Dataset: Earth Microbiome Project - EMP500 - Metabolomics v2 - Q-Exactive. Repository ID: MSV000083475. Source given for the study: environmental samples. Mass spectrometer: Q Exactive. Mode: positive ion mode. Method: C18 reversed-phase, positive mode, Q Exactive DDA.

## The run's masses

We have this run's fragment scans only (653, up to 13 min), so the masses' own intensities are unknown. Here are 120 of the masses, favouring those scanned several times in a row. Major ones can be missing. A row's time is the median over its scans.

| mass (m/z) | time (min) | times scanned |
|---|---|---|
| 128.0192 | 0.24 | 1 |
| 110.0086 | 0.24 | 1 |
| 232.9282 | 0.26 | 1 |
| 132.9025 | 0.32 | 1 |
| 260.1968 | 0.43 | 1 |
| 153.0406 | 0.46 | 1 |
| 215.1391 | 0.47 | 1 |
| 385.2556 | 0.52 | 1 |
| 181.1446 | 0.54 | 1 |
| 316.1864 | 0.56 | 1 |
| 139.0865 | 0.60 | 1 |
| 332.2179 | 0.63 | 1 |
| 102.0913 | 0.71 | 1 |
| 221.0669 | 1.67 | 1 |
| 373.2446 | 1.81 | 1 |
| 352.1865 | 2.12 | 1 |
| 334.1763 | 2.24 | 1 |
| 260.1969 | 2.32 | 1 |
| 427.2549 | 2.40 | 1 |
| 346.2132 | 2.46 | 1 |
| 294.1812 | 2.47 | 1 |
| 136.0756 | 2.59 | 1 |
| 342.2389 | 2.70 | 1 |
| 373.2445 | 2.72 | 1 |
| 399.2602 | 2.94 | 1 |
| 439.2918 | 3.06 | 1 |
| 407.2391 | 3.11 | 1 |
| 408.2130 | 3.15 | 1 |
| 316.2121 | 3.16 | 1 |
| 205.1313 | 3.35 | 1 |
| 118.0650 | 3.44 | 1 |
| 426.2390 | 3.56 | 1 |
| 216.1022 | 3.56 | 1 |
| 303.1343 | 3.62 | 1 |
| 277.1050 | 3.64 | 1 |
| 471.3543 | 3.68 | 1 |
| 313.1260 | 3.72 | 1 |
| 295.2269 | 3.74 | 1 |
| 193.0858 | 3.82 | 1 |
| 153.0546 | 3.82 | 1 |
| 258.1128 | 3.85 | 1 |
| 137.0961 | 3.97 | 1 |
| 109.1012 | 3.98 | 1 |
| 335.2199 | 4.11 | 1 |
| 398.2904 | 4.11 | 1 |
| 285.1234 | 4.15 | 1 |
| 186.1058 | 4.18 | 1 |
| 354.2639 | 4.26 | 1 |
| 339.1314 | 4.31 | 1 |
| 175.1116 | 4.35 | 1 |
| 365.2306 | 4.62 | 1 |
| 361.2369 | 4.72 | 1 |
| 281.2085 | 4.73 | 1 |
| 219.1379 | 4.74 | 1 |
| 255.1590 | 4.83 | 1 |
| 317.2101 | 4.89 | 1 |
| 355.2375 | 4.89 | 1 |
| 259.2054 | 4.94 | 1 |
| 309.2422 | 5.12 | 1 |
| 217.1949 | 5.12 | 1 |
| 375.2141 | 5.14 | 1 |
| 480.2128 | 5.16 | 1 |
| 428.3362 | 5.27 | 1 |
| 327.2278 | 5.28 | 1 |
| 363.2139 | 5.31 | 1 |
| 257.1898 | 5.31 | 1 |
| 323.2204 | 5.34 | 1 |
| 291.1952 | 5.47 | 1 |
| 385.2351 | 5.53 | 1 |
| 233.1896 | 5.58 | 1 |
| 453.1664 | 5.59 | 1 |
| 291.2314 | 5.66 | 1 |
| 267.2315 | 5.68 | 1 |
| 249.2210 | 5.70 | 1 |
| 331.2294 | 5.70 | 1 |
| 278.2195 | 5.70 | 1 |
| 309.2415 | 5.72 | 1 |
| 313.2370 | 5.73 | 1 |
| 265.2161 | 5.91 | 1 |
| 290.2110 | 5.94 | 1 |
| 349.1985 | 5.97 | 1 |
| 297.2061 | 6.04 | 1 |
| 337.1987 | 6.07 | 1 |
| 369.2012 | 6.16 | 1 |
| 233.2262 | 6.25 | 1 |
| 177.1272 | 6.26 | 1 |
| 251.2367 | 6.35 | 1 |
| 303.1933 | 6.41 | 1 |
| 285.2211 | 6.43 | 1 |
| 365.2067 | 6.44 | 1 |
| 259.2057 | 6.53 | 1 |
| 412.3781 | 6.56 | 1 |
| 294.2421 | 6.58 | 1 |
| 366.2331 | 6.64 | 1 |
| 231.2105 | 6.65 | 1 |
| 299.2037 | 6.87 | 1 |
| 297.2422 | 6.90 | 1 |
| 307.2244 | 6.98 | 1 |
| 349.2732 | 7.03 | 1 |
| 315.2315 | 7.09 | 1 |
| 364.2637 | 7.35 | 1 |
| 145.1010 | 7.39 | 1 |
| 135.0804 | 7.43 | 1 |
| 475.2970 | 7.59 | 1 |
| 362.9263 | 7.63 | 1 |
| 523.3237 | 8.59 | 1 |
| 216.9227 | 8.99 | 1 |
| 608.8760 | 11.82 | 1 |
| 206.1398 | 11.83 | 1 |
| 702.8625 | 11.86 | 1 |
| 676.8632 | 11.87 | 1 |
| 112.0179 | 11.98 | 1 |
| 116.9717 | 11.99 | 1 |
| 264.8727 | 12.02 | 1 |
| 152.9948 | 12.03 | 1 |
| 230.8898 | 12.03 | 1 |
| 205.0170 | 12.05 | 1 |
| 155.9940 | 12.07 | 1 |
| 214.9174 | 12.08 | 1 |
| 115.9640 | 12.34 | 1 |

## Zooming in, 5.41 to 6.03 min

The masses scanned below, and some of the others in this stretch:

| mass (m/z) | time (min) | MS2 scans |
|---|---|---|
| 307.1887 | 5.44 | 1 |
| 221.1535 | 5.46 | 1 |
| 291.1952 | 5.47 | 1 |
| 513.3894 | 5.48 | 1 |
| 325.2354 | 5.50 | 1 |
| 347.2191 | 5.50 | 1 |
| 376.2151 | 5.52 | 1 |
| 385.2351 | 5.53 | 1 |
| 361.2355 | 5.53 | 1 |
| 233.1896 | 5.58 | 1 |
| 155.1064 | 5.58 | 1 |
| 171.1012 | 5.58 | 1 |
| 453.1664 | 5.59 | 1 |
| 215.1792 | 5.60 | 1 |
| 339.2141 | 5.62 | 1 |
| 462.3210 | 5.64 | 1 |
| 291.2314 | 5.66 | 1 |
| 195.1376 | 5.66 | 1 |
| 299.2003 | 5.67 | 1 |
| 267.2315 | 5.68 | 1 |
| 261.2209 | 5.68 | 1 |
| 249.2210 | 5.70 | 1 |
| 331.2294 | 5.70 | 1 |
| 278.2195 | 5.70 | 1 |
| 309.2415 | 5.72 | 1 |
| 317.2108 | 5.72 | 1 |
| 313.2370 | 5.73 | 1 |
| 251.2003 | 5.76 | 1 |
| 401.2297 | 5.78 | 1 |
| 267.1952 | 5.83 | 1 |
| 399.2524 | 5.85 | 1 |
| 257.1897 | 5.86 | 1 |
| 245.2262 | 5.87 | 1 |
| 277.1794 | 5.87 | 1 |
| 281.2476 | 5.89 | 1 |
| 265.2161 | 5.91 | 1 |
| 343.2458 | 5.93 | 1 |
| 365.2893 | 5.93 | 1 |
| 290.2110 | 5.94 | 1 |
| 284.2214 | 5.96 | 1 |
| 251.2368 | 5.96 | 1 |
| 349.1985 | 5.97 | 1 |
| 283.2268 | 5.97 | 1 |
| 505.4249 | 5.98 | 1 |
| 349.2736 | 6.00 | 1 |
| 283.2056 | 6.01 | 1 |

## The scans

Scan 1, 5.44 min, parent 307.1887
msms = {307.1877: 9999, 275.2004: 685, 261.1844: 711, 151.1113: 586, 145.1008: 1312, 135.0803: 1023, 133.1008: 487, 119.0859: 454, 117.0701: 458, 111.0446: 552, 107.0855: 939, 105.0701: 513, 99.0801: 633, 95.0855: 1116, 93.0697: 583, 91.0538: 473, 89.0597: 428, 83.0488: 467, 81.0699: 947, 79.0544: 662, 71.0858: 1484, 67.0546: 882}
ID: Ion formula probably C16H28NaO4+. This scan alone may not settle the call. Estimated probability 0.76.
Annotated peaks:
67.0546 C5H7+
71.0858 C5H11+
79.0544 C6H7+
81.0699 C6H9+
83.0488 C5H7O+
91.0538 C7H7+
93.0697 C7H9+
95.0855 C7H11+
99.0801 C6H11O+
105.0701 C8H9+
107.0855 C8H11+
111.0446 C6H7O2+
117.0701 C9H9+
119.0859 C9H11+
133.1008 C10H13+
135.0803 C9H11O+
145.1008 C11H13+
151.1113 C10H15O+
307.1877 C16H28NaO4+ (precursor)

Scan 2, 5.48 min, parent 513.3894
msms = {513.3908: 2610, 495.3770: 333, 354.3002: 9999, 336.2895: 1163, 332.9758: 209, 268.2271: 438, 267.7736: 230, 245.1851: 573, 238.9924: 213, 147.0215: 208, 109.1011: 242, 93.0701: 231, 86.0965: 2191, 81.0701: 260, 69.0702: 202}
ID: Likely formula C28H52N2O6 ([M+H]+, ion C28H53N2O6+). Estimated probability 0.95.
Annotated peaks:
86.0965 C5H12N+
245.1851 C12H25N2O3+
268.2271 C16H30NO2+
336.2895 C21H38NO2+
354.3002 C21H40NO3+
513.3908 C28H53N2O6+ (precursor)

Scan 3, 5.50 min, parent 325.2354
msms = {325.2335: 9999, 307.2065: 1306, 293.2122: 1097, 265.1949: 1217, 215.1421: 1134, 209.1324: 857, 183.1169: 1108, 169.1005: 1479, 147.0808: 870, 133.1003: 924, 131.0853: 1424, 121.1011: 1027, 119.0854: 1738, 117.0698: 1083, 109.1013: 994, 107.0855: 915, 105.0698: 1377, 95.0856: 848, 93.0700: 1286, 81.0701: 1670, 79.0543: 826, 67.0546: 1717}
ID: Tentatively the lipid MG 14:0 (C17H34O4, [M+Na]+). This ion alone may not settle the call. Estimated probability 0.68.
Annotated peaks:
67.0546 C5H7+
79.0543 C6H7+
81.0701 C6H9+
93.0700 C7H9+
95.0856 C7H11+
105.0698 C8H9+
107.0855 C8H11+
109.1013 C8H13+
117.0698 C9H9+
119.0854 C9H11+
121.1011 C9H13+
131.0853 C10H11+
133.1003 C10H13+
325.2335 C17H34NaO4+ (precursor)

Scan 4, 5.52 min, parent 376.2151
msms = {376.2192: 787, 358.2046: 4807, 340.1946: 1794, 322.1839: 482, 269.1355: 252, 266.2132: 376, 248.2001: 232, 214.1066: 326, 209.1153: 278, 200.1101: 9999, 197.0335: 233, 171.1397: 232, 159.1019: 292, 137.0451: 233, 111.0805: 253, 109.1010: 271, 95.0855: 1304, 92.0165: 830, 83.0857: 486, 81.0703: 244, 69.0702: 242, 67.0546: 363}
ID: Likely formula C18H33NO5S ([M+H]+, ion C18H34NO5S+). Estimated probability 0.84.
Annotated peaks:
83.0857 C6H11+
92.0165 C2H6NOS+
95.0855 C7H11+
200.1101 C10H18NOS+
322.1839 C18H28NO2S+
340.1946 C18H30NO3S+
358.2046 C18H32NO4S+
376.2192 C18H34NO5S+ (precursor)

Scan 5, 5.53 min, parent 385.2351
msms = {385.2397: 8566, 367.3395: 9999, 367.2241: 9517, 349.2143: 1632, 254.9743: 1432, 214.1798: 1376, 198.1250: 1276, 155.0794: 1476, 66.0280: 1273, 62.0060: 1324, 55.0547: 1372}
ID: Ion formula probably C22H34NaO4+.

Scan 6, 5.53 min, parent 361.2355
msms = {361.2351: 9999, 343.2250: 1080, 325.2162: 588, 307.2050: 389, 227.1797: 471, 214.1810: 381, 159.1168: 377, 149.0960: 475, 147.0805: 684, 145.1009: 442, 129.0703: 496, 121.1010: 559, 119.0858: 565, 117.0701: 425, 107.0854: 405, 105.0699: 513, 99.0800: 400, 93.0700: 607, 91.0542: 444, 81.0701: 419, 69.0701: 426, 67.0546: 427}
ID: Precursor loses H2O to 343.2250. Fragments with one fitting formula: 159.1168 C12H15+, 149.0960 C10H13O+, 145.1009 C11H13+, 129.0703 C10H9+, 121.1010 C9H13+, 119.0858 C9H11+, 117.0701 C9H9+, 107.0854 C8H11+, 105.0699 C8H9+, 99.0800 C6H11O+, 93.0700 C7H9+, 91.0542 C7H7+, 81.0701 C6H9+, 69.0701 C5H9+, 67.0546 C5H7+. Possible markers: 91.0542 (benzyl or tropylium). Tentative formulas, best first: C20H34NaO4+ 0.35.

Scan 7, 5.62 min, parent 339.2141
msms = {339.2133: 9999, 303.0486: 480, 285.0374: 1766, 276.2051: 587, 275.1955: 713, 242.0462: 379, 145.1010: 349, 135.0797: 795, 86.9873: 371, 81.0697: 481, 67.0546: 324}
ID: Ion formula probably C17H32NaO5+. This ion alone may not settle the call.

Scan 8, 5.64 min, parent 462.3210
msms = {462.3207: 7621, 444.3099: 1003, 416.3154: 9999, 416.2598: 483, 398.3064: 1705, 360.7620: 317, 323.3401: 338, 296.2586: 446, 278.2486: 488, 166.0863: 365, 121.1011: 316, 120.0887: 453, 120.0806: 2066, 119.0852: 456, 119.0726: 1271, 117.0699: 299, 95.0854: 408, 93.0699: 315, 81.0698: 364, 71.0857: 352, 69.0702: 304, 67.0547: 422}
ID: Ion formula C27H44NO5+; adduct and structure open. Estimated probability 1.00. Class: Carboxylic acids and derivatives.
Annotated peaks:
67.0547 C5H7+
95.0854 C7H11+
119.0726 C8H9N+•
119.0852 C9H11+
120.0806 C8H10N+
278.2486 C18H32NO+
296.2586 C18H34NO2+
398.3064 C26H40NO2+
416.3154 C26H42NO3+
444.3099 C27H42NO4+
462.3207 C27H44NO5+ (precursor)

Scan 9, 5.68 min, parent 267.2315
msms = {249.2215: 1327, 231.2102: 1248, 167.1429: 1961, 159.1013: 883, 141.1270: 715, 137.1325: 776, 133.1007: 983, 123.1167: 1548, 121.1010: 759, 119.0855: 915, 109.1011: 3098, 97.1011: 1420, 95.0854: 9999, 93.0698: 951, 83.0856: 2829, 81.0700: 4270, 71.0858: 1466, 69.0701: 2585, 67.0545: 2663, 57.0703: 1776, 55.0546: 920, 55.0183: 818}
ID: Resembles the [M+H-2H2O]+ spectrum of 8-hydroxy-8-(3-octyloxiran-2-yl)octanoic acid (CCCCCCCCC1OC1C(O)CCCCCCC(=O)O, m/z 279.2319); the precursor differs by -C. Ion formula C17H31O2+. The formula is firmer than the structure.
Annotated peaks:
55.0546 C4H7+
57.0703 C4H9+
67.0545 C5H7+
69.0701 C5H9+
71.0858 C5H11+
81.0700 C6H9+
83.0856 C6H11+
93.0698 C7H9+
95.0854 C7H11+
97.1011 C7H13+
109.1011 C8H13+
119.0855 C9H11+
121.1010 C9H13+
123.1167 C9H15+
133.1007 C10H13+
137.1325 C10H17+
141.1270 C9H17O+
231.2102 C17H27+
249.2215 C17H29O+

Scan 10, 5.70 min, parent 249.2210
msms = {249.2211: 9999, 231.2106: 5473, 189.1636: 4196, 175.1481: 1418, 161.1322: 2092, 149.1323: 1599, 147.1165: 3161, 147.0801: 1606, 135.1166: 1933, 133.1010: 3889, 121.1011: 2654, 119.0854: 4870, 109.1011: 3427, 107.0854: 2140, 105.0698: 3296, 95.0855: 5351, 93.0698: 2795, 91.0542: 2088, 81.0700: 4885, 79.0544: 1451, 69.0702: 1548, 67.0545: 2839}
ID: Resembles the [M+H-H2O]+ spectrum of FA 18:3 (m/z 261.2213); the precursor differs by -C. Ion formula C17H29O+. The link is tentative.
Annotated peaks:
67.0545 C5H7+
69.0702 C5H9+
79.0544 C6H7+
81.0700 C6H9+
91.0542 C7H7+
93.0698 C7H9+
95.0855 C7H11+
105.0698 C8H9+
107.0854 C8H11+
109.1011 C8H13+
119.0854 C9H11+
121.1011 C9H13+
133.1010 C10H13+
135.1166 C10H15+
147.1165 C11H15+
149.1323 C11H17+
161.1322 C12H17+
175.1481 C13H19+
189.1636 C14H21+
231.2106 C17H27+
249.2211 C17H29O+ (precursor)

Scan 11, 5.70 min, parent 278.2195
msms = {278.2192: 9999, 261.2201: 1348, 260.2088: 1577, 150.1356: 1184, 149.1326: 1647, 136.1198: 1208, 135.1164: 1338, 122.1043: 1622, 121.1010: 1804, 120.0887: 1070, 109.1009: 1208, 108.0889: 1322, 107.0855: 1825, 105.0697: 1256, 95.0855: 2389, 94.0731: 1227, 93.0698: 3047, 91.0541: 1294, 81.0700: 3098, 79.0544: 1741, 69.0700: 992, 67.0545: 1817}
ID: Ion formula C18H29O2+; adduct and structure open. What was isolated is the M+1 isotope of that ion. Estimated probability 0.98.

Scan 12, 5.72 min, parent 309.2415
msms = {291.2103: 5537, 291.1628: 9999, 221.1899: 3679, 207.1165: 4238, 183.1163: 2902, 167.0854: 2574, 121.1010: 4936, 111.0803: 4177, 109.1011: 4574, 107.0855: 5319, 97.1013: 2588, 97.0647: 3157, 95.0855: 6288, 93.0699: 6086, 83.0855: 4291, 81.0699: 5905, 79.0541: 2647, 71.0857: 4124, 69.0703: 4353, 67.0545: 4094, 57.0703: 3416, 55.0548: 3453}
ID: Ion formula probably C19H33O3+. Estimated probability 0.57.
Annotated peaks:
55.0548 C4H7+
57.0703 C4H9+
67.0545 C5H7+
69.0703 C5H9+
71.0857 C5H11+
79.0541 C6H7+
81.0699 C6H9+
83.0855 C6H11+
93.0699 C7H9+
95.0855 C7H11+
97.0647 C6H9O+
97.1013 C7H13+
107.0855 C8H11+
109.1011 C8H13+
111.0803 C7H11O+
121.1010 C9H13+
221.1899 C15H25O+

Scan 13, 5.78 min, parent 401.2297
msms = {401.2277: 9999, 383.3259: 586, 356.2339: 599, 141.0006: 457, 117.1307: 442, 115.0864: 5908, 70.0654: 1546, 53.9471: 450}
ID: Fragments with one fitting formula: 115.0864 C5H11N2O+, 70.0654 C4H8N+. Possible markers: 70.0654 (proline immonium).

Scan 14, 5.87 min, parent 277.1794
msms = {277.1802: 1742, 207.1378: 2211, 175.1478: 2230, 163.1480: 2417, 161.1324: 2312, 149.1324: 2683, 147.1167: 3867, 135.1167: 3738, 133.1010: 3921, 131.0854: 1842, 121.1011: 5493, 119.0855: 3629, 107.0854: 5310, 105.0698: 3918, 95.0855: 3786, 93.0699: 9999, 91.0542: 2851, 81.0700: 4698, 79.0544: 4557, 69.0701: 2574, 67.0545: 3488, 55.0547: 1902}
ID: Ion formula C17H25O3+; adduct and structure open. This scan alone may not settle the call. Estimated probability 0.98.
Annotated peaks:
55.0547 C4H7+
67.0545 C5H7+
69.0701 C5H9+
79.0544 C6H7+
81.0700 C6H9+
91.0542 C7H7+
93.0699 C7H9+
95.0855 C7H11+
105.0698 C8H9+
107.0854 C8H11+
119.0855 C9H11+
121.1011 C9H13+
131.0854 C10H11+
133.1010 C10H13+
135.1167 C10H15+
147.1167 C11H15+
149.1324 C11H17+
161.1324 C12H17+
163.1480 C12H19+
175.1478 C13H19+
207.1378 C13H19O2+
277.1802 C17H25O3+ (precursor)
Candidates for C17H24O3 [M+H]+, with the chance of each:
shogaol, CCCCCC=CC(=O)CCc1ccc(O)c(OC)c1 (28%)
not listed (72%)

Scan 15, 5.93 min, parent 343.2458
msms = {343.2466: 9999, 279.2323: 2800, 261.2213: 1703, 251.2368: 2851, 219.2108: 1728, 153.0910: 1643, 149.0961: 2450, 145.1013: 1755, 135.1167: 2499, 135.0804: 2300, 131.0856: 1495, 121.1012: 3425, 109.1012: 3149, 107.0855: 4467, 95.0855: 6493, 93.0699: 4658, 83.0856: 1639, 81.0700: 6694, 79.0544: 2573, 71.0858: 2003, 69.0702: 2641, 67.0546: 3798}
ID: Fragments with one fitting formula: 145.1013 C11H13+, 135.1167 C10H15+, 135.0804 C9H11O+, 131.0856 C10H11+, 121.1012 C9H13+, 109.1012 C8H13+, 107.0855 C8H11+, 95.0855 C7H11+, 93.0699 C7H9+, 83.0856 C6H11+, 81.0700 C6H9+, 79.0544 C6H7+, 71.0858 C5H11+, 69.0702 C5H9+, 67.0546 C5H7+.

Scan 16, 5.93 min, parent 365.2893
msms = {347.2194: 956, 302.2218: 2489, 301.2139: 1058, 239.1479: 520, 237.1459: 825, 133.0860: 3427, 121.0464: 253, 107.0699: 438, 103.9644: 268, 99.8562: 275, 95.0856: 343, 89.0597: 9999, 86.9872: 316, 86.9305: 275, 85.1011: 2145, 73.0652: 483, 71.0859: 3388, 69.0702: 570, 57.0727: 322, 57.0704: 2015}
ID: Likely formula C19H40O6 ([M+H]+, ion C19H41O6+). Estimated probability 0.95. Class: Organooxygen compounds.
Annotated peaks:
57.0704 C4H9+
69.0702 C5H9+
71.0859 C5H11+
73.0652 C4H9O+
85.1011 C6H13+
89.0597 C4H9O2+
107.0699 C4H11O3+
133.0860 C6H13O3+
239.1479 C10H23O6+

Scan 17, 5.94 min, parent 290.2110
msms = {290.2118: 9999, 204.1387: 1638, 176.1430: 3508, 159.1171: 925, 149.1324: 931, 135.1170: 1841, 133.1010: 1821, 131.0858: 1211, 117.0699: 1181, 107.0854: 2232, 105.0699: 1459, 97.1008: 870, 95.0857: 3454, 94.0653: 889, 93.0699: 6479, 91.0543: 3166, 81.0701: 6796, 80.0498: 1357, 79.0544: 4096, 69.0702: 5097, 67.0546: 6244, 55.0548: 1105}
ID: Ion formula C18H28NO2+; adduct and structure open. Estimated probability 0.93.
Annotated peaks:
55.0548 C4H7+
67.0546 C5H7+
69.0702 C5H9+
79.0544 C6H7+
80.0498 C5H6N+
81.0701 C6H9+
91.0543 C7H7+
93.0699 C7H9+
94.0653 C6H8N+
95.0857 C7H11+
97.1008 C7H13+
105.0699 C8H9+
107.0854 C8H11+
117.0699 C9H9+
131.0858 C10H11+
133.1010 C10H13+
135.1170 C10H15+
149.1324 C11H17+
159.1171 C12H15+
176.1430 C12H18N+
204.1387 C13H18NO+
290.2118 C18H28NO2+ (precursor)

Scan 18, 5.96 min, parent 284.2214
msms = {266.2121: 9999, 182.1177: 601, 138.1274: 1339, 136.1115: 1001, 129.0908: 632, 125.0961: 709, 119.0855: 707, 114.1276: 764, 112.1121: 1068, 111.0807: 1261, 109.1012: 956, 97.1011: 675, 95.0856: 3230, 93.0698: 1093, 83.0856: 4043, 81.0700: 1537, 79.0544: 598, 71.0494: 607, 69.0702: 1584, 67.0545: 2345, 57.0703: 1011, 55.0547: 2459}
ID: Likely formula C16H29NO3 ([M+H]+, ion C16H30NO3+). Estimated probability 0.72.
Annotated peaks:
55.0547 C4H7+
57.0703 C4H9+
67.0545 C5H7+
69.0702 C5H9+
71.0494 C4H7O+
79.0544 C6H7+
81.0700 C6H9+
83.0856 C6H11+
93.0698 C7H9+
95.0856 C7H11+
97.1011 C7H13+
109.1012 C8H13+
111.0807 C7H11O+
112.1121 C7H14N+
114.1276 C7H16N+
119.0855 C9H11+
125.0961 C8H13O+
129.0908 C7H13O2+
136.1115 C9H14N+
138.1274 C9H16N+
182.1177 C10H16NO2+
266.2121 C16H28NO2+

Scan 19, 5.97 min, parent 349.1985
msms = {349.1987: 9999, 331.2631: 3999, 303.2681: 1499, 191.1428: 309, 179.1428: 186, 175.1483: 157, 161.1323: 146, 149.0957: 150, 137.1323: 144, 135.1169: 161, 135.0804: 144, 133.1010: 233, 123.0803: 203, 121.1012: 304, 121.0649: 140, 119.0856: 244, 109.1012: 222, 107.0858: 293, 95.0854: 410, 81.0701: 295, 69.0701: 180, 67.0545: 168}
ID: Ion formula probably C18H30NaO5+. This scan alone may not settle the call.

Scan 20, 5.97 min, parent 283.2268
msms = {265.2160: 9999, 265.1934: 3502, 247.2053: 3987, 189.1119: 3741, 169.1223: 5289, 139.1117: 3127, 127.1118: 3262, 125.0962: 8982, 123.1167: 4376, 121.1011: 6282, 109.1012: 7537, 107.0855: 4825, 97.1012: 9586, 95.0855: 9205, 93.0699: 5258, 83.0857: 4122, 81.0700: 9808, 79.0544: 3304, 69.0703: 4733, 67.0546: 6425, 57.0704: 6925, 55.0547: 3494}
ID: Level 3: related to FA 18:2;O, with -CH2 (-14.0157 Da). That gives C17H30O3 ([M+H]+). Reads as one CH2 fewer (demethylated form or lower homolog). The scaffold is a hypothesis.
Annotated peaks:
55.0547 C4H7+
57.0704 C4H9+
67.0546 C5H7+
69.0703 C5H9+
79.0544 C6H7+
81.0700 C6H9+
83.0857 C6H11+
93.0699 C7H9+
95.0855 C7H11+
97.1012 C7H13+
107.0855 C8H11+
109.1012 C8H13+
121.1011 C9H13+
123.1167 C9H15+
125.0962 C8H13O+
139.1117 C9H15O+
247.2053 C17H27O+
265.2160 C17H29O2+

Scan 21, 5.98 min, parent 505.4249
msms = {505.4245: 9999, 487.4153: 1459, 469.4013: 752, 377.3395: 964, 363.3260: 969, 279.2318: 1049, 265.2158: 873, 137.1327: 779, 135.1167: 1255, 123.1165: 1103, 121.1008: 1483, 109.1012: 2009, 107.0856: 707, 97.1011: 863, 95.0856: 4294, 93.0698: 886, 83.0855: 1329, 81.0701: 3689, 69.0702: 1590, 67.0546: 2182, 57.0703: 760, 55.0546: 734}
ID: Ion formula C32H57O4+; adduct and structure open. Estimated probability 0.98.
Annotated peaks:
55.0546 C4H7+
57.0703 C4H9+
67.0546 C5H7+
69.0702 C5H9+
81.0701 C6H9+
83.0855 C6H11+
93.0698 C7H9+
95.0856 C7H11+
97.1011 C7H13+
107.0856 C8H11+
109.1012 C8H13+
121.1008 C9H13+
123.1165 C9H15+
135.1167 C10H15+
137.1327 C10H17+
265.2158 C17H29O2+
279.2318 C18H31O2+
363.3260 C24H43O2+
487.4153 C32H55O3+
505.4245 C32H57O4+ (precursor)

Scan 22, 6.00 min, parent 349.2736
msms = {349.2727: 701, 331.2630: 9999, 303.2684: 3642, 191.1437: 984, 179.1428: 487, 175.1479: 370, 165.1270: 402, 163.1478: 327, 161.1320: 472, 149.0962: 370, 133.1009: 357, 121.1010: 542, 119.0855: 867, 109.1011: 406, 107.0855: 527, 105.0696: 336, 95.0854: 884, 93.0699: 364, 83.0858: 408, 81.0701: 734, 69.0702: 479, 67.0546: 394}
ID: Level 3: related to the [M+H-H2O]+ ion of Prostaglandin A1, CCCCCC(O)C=CC1C=CC(=O)C1CCCCCCC(=O)O, with +C2H6 (+30.0470 Da). Ion formula C22H37O3+. The link is tentative.
Annotated peaks:
67.0546 C5H7+
69.0702 C5H9+
81.0701 C6H9+
83.0858 C6H11+
93.0699 C7H9+
95.0854 C7H11+
105.0696 C8H9+
107.0855 C8H11+
109.1011 C8H13+
119.0855 C9H11+
121.1010 C9H13+
133.1009 C10H13+
161.1320 C12H17+
163.1478 C12H19+
165.1270 C11H17O+
175.1479 C13H19+
191.1437 C13H19O+
303.2684 C21H35O+
331.2630 C22H35O2+
349.2727 C22H37O3+ (precursor)

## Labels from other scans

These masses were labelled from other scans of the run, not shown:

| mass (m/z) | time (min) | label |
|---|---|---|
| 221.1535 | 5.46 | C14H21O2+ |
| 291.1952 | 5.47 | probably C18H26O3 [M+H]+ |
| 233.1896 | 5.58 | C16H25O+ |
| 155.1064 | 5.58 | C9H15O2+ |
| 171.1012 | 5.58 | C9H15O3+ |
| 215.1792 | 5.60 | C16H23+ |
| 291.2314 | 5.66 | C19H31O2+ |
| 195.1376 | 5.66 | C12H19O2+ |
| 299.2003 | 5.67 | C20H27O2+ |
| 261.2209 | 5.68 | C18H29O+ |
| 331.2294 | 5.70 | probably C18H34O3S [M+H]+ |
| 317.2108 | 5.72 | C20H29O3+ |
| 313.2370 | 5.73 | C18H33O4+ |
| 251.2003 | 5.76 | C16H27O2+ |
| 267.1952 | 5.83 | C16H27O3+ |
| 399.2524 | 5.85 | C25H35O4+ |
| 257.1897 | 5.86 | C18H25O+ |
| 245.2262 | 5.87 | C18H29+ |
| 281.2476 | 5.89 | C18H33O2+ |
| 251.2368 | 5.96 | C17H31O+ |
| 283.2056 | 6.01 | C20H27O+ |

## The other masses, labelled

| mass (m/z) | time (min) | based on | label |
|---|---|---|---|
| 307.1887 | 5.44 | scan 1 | tentatively C16H28NaO4+ |
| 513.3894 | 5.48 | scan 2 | probably C28H52N2O6 [M+H]+ |
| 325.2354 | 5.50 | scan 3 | tentatively MG 14:0, C17H34O4 [M+Na]+ |
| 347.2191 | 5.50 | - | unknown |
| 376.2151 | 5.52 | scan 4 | probably C18H33NO5S [M+H]+ |
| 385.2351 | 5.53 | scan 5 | tentatively C22H34NaO4+ |
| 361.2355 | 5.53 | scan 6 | unknown |
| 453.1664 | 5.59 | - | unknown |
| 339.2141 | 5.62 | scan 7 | tentatively C17H32NaO5+ |
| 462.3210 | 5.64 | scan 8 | C27H44NO5+ |
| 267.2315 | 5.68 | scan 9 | C17H31O2+ |
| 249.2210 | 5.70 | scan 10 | C17H29O+ |
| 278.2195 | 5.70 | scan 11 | perhaps an isotope peak of C18H29O2+ |
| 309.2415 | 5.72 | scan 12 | tentatively C19H33O3+ |
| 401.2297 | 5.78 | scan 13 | unknown |
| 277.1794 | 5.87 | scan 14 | probably C17H25O3+ |
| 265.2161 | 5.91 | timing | probably [M+H-H2O]+ of the molecule that gives 283.2268 (C17H30O3) |
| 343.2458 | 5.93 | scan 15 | unknown |
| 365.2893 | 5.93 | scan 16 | probably C19H40O6 [M+H]+ |
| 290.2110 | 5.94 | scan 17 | C18H28NO2+ |
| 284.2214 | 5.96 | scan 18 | probably C16H29NO3 [M+H]+ |
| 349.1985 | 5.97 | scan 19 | tentatively C18H30NaO5+ |
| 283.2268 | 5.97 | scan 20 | probably C17H30O3 [M+H]+ |
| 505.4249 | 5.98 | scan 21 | C32H57O4+ |
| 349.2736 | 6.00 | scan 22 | C22H37O3+ |

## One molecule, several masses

- At 5.97 min, 2 masses probably come from one molecule, C17H30O3: 283.2268 [M+H]+ and 265.2161 [M+H-H2O]+.